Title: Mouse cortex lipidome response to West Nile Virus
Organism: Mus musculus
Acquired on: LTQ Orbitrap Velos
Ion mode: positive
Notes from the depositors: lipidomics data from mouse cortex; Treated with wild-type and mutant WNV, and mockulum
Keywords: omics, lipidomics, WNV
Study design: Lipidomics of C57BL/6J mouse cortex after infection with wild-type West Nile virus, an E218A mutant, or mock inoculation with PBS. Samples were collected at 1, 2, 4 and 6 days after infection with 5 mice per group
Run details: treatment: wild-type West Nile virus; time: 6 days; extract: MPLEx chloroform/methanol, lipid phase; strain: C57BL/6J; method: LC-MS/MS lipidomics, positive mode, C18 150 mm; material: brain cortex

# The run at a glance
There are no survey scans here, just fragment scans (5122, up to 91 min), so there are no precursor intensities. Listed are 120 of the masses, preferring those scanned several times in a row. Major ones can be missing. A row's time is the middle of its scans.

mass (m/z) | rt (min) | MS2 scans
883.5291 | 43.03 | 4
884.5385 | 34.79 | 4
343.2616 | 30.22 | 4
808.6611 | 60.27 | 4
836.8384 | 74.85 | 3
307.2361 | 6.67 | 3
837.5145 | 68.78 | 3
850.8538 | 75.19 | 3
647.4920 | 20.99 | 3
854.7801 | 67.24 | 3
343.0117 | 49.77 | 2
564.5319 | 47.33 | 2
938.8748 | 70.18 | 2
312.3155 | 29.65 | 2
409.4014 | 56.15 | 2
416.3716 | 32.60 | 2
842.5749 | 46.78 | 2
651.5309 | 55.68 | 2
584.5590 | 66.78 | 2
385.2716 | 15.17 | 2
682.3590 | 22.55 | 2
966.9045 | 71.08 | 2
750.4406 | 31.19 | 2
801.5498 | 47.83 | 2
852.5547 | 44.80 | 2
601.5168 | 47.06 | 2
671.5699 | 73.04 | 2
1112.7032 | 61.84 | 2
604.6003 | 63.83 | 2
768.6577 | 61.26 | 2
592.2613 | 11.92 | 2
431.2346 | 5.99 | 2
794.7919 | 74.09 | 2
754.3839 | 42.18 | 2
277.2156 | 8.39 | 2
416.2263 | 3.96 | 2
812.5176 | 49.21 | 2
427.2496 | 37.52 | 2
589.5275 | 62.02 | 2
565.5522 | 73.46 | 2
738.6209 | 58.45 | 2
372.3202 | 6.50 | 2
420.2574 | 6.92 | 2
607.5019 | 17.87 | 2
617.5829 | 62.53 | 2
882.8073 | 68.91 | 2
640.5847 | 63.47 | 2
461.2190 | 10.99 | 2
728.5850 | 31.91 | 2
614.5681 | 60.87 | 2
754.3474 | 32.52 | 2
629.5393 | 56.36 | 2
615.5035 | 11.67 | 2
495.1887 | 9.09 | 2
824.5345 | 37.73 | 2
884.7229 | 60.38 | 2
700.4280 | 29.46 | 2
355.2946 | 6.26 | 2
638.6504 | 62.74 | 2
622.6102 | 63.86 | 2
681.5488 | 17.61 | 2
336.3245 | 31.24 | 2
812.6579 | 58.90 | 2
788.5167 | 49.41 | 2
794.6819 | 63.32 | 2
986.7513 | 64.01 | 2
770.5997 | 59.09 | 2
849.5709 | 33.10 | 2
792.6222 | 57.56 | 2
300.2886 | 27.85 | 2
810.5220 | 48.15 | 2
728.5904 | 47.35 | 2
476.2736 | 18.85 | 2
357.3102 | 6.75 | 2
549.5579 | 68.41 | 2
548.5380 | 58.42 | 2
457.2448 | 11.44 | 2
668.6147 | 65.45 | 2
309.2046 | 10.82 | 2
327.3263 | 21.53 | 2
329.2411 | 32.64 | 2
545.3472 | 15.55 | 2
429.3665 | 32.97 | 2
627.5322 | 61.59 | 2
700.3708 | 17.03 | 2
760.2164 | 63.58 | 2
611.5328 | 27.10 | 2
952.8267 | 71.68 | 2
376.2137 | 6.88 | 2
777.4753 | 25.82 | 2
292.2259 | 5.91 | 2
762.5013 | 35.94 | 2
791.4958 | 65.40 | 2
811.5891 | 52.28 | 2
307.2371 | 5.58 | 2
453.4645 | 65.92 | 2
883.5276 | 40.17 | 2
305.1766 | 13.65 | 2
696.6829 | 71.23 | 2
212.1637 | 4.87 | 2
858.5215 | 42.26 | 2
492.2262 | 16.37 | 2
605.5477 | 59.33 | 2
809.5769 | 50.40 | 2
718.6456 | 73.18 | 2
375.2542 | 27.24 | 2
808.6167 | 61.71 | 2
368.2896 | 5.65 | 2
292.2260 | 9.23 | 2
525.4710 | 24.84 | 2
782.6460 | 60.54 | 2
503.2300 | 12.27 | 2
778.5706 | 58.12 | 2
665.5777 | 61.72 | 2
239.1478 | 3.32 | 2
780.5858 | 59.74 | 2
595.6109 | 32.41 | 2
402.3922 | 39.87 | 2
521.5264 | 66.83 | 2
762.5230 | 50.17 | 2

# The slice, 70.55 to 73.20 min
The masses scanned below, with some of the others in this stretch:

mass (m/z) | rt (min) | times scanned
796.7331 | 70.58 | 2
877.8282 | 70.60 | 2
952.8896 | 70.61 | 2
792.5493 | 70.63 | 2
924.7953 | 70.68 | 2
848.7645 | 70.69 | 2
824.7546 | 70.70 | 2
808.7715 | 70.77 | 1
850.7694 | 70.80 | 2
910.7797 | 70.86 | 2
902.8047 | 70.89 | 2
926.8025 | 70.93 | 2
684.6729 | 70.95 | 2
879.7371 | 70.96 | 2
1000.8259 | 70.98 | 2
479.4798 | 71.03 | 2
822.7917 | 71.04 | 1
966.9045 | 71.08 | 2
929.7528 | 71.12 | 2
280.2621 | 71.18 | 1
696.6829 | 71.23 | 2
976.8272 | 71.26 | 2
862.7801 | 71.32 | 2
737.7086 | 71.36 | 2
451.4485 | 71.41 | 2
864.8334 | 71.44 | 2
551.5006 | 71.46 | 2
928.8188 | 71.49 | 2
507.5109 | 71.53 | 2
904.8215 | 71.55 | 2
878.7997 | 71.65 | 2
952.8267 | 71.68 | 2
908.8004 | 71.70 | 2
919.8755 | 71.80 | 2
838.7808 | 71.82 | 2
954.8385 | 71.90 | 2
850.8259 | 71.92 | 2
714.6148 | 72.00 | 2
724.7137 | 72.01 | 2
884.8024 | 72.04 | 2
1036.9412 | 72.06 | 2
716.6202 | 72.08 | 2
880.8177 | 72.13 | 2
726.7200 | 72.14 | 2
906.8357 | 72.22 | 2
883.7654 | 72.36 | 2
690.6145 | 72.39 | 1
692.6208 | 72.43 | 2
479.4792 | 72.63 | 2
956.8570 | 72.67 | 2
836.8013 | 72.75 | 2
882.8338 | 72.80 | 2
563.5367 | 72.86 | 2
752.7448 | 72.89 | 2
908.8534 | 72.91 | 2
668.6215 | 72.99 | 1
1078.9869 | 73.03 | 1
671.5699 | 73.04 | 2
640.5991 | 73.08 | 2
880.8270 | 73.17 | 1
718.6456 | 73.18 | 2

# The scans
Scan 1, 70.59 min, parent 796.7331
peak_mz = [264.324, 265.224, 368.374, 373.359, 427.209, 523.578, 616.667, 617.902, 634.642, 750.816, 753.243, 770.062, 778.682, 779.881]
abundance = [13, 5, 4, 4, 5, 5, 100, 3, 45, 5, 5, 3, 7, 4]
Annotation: Tentative composition C49H98NO6+.

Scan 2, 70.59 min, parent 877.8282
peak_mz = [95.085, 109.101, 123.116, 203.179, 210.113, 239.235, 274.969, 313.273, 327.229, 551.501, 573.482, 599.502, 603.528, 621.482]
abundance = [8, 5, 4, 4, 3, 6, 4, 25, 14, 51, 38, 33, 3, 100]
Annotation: Tentative composition C55H109N2O5+. This ion alone may not settle the call.

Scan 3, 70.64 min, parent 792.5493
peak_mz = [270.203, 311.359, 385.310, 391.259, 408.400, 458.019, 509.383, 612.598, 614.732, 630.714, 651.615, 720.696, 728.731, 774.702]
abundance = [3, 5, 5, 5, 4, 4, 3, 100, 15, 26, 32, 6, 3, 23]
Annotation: Tentative composition C45H79NO8P+. Much of the strong signal is not assigned to this ion.

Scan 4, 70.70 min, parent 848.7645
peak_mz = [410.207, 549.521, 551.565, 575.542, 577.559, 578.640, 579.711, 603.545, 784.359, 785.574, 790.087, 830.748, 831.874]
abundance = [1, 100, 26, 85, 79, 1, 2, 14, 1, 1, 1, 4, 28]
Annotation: Ion formula C53H102NO6+; adduct and structure open. A better scan would help confirm this.

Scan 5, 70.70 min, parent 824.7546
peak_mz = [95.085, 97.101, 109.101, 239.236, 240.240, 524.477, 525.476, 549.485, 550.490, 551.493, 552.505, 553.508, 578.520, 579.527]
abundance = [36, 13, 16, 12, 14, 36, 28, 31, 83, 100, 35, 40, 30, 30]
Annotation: Low-mass fragments fit 109.101 C8H13+, 97.101 C7H13+, 95.085 C7H11+.

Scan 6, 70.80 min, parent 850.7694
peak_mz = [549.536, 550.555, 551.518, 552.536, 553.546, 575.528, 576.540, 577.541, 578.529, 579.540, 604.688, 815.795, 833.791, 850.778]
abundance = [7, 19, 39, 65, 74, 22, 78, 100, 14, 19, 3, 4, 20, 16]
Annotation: Tentative composition C53H102NO6+. The selected precursor is its M+2 isotope peak.

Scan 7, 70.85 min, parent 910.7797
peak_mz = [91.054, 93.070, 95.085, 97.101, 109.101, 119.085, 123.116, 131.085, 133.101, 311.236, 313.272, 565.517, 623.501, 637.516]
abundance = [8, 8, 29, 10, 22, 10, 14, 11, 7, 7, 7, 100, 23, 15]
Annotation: [M+NH4]+ of TG 55:6, C58H100O6 (rule-based lipid annotation).
Peaks:
- 637.516: C42H69O4+
- 623.501: C41H67O4+
- 565.517: C36H69O4+
- 313.272: C19H37O3+
- 311.236: C22H31O+
- 133.101: C10H13+
- 131.085: C10H11+
- 123.116: C9H15+
- 119.085: C9H11+
- 109.101: C8H13+
- 97.101: C7H13+
- 95.085: C7H11+
- 93.070: C7H9+
- 91.054: C7H7+

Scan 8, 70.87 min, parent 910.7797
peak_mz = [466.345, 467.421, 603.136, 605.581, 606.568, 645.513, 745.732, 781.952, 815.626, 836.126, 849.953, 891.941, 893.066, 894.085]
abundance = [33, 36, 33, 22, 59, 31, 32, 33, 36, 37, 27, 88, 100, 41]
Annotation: Tentative composition C58H104NO6+.

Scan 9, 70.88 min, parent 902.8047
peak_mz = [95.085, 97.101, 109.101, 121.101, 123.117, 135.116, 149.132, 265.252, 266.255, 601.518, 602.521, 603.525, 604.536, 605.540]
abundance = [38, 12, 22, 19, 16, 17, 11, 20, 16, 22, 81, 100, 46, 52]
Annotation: Low-mass fragments fit 149.132 C11H17+, 135.116 C10H15+, 123.117 C9H15+, 121.101 C9H13+, 109.101 C8H13+, 97.101 C7H13+, 95.085 C7H11+.

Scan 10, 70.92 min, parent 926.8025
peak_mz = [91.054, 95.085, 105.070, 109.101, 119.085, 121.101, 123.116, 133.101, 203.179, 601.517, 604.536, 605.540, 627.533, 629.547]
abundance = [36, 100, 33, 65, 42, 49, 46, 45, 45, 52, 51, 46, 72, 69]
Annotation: Tentative composition C59H106NO6+.

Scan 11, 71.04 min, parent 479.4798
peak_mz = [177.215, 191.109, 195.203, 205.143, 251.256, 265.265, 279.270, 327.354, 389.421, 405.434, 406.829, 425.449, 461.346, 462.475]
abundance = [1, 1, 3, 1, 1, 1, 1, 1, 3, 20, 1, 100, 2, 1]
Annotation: Tentative composition C32H63O2+. A better scan would help confirm this.

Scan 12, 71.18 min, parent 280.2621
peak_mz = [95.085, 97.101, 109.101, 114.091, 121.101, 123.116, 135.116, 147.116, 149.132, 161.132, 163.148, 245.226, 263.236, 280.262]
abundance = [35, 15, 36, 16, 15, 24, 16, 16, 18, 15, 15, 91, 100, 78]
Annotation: Likely formula C18H33NO ([M+H]+, ion C18H34NO+). Confidence 0.87.
Peaks:
- 280.262: C18H34NO+ (precursor)
- 263.236: C18H31O+ loss of NH3
- 245.226: C18H29+ loss of H2O + NH3
- 163.148: C12H19+
- 149.132: C11H17+
- 147.116: C11H15+
- 135.116: C10H15+
- 123.116: C9H15+
- 121.101: C9H13+
- 114.091: C6H12NO+
- 109.101: C8H13+
- 97.101: C7H13+
- 95.085: C7H11+

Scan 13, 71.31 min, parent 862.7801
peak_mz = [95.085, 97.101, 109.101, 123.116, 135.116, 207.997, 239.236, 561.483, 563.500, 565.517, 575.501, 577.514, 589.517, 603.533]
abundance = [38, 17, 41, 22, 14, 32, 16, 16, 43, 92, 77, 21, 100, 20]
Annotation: Lipid: TG 51:2 (C54H100O6, [M+NH4]+). Only the total of carbons and double bonds is known.
Peaks:
- 603.533: C39H71O4+
- 589.517: C38H69O4+
- 575.501: C37H67O4+
- 565.517: C36H69O4+
- 563.500: C36H67O4+
- 239.236: C16H31O+
- 135.116: C10H15+
- 123.116: C9H15+
- 109.101: C8H13+
- 97.101: C7H13+
- 95.085: C7H11+

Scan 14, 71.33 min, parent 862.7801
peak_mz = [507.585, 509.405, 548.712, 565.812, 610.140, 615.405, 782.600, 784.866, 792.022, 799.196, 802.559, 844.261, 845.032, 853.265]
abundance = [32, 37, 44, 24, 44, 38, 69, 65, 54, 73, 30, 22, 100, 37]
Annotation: Ion formula C54H104NO6+; adduct and structure open. A better scan would help confirm this.

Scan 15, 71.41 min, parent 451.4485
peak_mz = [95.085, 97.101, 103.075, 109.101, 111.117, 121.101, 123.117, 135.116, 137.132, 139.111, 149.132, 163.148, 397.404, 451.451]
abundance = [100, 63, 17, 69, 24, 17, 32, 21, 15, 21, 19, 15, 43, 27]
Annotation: Tentative composition C30H59O2+. A better scan would help confirm this. Confidence 0.74.
Peaks:
- 451.451: C30H59O2+ (precursor)
- 397.404: C26H53O2+ loss of C4H6
- 163.148: C12H19+
- 149.132: C11H17+
- 139.111: C9H15O+
- 137.132: C10H17+
- 135.116: C10H15+
- 123.117: C9H15+
- 121.101: C9H13+
- 111.117: C8H15+
- 109.101: C8H13+
- 103.075: C5H11O2+
- 97.101: C7H13+
- 95.085: C7H11+

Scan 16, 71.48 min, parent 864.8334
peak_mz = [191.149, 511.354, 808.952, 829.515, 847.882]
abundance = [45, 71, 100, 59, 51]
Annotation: Tentative composition C55H110NO5+. A better scan would help confirm this.

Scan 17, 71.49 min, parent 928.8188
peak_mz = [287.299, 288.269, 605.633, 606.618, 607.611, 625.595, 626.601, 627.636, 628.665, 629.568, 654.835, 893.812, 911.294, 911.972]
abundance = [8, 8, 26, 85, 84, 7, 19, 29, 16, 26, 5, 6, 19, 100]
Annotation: Tentative composition C59H108NO6+. The selected precursor is its M+2 isotope peak.

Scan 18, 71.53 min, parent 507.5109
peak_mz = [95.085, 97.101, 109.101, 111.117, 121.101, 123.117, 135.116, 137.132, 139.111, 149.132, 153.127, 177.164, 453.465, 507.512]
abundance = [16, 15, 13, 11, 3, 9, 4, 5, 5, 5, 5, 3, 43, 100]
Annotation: Tentative composition C34H67O2+. Confidence 0.52.
Peaks:
- 507.512: C34H67O2+ (precursor)
- 453.465: C30H61O2+ loss of C4H6
- 177.164: C13H21+
- 153.127: C10H17O+
- 149.132: C11H17+
- 139.111: C9H15O+
- 137.132: C10H17+
- 135.116: C10H15+
- 123.117: C9H15+
- 121.101: C9H13+
- 111.117: C8H15+
- 109.101: C8H13+
- 97.101: C7H13+
- 95.085: C7H11+

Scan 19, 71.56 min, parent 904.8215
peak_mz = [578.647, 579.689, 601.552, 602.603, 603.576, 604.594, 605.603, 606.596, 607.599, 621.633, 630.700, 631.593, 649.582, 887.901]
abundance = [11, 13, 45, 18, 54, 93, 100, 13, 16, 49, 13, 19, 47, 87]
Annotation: Tentative composition C57H108NO6+. The selected precursor is its M+2 isotope peak.

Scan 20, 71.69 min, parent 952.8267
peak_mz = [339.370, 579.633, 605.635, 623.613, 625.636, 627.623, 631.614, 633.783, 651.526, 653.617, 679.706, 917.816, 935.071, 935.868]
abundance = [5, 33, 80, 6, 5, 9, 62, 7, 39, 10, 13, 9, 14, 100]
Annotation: Ion formula C61H110NO6+; adduct and structure open.

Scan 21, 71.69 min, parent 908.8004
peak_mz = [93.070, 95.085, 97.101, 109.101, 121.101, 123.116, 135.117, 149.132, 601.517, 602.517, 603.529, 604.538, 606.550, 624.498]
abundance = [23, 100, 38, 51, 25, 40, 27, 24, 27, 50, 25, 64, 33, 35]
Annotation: Low-mass fragments fit 149.132 C11H17+, 135.117 C10H15+, 123.116 C9H15+, 121.101 C9H13+, 109.101 C8H13+, 97.101 C7H13+, 95.085 C7H11+, 93.070 C7H9+.

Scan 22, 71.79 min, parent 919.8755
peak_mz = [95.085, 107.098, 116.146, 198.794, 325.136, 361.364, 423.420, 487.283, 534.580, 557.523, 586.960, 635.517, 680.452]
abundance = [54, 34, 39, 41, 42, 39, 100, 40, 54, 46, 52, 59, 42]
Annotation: Likely formula C58H111NO5 ([M+NH4]+, ion C58H115N2O5+).

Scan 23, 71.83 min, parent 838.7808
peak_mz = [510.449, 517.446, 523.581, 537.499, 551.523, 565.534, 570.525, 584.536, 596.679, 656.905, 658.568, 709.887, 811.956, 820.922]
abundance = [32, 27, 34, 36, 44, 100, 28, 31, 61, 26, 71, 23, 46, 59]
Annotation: Tentative composition C52H104NO6+. A better scan would help confirm this.

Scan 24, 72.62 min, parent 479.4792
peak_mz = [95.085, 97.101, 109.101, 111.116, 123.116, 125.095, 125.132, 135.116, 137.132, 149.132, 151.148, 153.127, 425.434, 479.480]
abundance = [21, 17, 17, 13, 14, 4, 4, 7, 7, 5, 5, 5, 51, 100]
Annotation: Tentative composition C32H63O2+. Confidence 0.58.
Peaks:
- 479.480: C32H63O2+ (precursor)
- 425.434: C28H57O2+ loss of C4H6
- 153.127: C10H17O+
- 151.148: C11H19+
- 149.132: C11H17+
- 137.132: C10H17+
- 135.116: C10H15+
- 125.132: C9H17+
- 125.095: C8H13O+
- 123.116: C9H15+
- 111.116: C8H15+
- 109.101: C8H13+
- 97.101: C7H13+
- 95.085: C7H11+

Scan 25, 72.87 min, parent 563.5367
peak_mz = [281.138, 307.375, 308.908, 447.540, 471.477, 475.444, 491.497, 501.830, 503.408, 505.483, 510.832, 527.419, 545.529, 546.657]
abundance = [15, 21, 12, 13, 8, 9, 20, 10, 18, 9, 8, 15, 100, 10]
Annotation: Tentative composition C37H71O3+.

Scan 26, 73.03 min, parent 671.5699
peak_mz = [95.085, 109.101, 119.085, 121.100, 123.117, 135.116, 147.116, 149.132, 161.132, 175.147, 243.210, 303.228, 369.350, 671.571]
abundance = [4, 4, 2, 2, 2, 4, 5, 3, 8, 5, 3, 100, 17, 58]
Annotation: Tentative: CE 18:2 (C45H76O2, [M+Na]+). Double-bond position and branching are not determined.
Peaks:
- 671.571: C45H76NaO2+ (precursor)
- 303.228: C18H32NaO2+
- 161.132: C12H17+
- 121.100: C9H13+

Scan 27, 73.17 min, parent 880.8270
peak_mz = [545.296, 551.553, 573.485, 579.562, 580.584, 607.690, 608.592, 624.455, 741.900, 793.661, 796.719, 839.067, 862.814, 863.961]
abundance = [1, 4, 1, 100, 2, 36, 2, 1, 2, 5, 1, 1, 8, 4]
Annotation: Tentative composition C55H110NO6+.

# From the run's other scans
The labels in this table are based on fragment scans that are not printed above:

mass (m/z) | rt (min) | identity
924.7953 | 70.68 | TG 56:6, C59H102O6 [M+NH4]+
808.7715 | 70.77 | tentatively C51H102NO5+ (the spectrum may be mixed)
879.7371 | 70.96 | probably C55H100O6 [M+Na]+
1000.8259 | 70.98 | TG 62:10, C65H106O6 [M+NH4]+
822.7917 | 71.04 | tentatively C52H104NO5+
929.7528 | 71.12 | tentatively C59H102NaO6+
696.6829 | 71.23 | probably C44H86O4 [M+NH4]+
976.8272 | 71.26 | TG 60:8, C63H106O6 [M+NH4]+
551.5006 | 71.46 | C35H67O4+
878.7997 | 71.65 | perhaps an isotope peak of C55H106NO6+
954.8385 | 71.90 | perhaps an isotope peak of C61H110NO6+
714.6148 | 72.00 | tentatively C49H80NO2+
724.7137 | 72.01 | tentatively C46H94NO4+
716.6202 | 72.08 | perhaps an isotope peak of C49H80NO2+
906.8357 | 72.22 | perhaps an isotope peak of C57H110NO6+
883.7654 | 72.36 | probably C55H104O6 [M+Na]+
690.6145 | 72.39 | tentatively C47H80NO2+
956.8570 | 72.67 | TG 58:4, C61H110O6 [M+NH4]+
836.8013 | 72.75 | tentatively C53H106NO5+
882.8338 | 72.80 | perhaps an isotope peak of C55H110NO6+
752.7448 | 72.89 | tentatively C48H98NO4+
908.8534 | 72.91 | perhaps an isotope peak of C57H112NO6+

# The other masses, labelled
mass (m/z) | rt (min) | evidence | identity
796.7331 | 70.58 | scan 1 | tentatively C49H98NO6+
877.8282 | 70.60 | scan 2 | tentatively C55H109N2O5+
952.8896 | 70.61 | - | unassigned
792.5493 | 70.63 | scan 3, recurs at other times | tentatively C45H79NO8P+ (the spectrum may be mixed) (perhaps background, or a peak's tail)
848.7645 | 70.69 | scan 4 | probably C53H102NO6+
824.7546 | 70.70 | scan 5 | unassigned
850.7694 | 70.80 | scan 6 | perhaps an isotope peak of C53H102NO6+
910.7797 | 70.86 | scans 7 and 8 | TG 55:6, C58H100O6 [M+NH4]+
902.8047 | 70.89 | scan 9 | unassigned
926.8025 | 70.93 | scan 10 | perhaps an isotope peak of C59H106NO6+
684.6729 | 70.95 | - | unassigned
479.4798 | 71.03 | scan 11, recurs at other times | tentatively C32H63O2+ (perhaps background, or a peak's tail)
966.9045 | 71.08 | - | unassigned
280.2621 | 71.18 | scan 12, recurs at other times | probably C18H33NO [M+H]+ (perhaps background, or a peak's tail)
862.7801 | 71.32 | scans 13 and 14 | TG 51:2, C54H100O6 [M+NH4]+
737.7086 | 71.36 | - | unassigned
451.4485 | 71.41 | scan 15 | tentatively C30H59O2+
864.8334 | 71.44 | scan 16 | tentatively C55H110NO5+
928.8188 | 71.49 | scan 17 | perhaps an isotope peak of C59H108NO6+
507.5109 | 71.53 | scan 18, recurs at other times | tentatively C34H67O2+ (perhaps background, or a peak's tail)
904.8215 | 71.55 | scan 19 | perhaps an isotope peak of C57H108NO6+
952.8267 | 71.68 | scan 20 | probably C61H110NO6+
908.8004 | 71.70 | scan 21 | unassigned
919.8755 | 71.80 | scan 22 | probably C58H111NO5 [M+NH4]+
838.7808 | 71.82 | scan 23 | tentatively C52H104NO6+
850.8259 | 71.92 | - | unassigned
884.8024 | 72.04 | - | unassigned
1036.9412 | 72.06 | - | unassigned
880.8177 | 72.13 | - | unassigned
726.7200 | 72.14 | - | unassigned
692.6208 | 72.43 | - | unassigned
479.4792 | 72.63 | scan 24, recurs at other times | tentatively C32H63O2+ (perhaps background, or a peak's tail)
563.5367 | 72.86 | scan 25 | tentatively C37H71O3+
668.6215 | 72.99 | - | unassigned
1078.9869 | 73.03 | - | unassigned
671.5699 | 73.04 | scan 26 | tentatively CE 18:2 or an isomer, C45H76O2 [M+Na]+
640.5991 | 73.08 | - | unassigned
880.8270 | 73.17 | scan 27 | tentatively C55H110NO6+
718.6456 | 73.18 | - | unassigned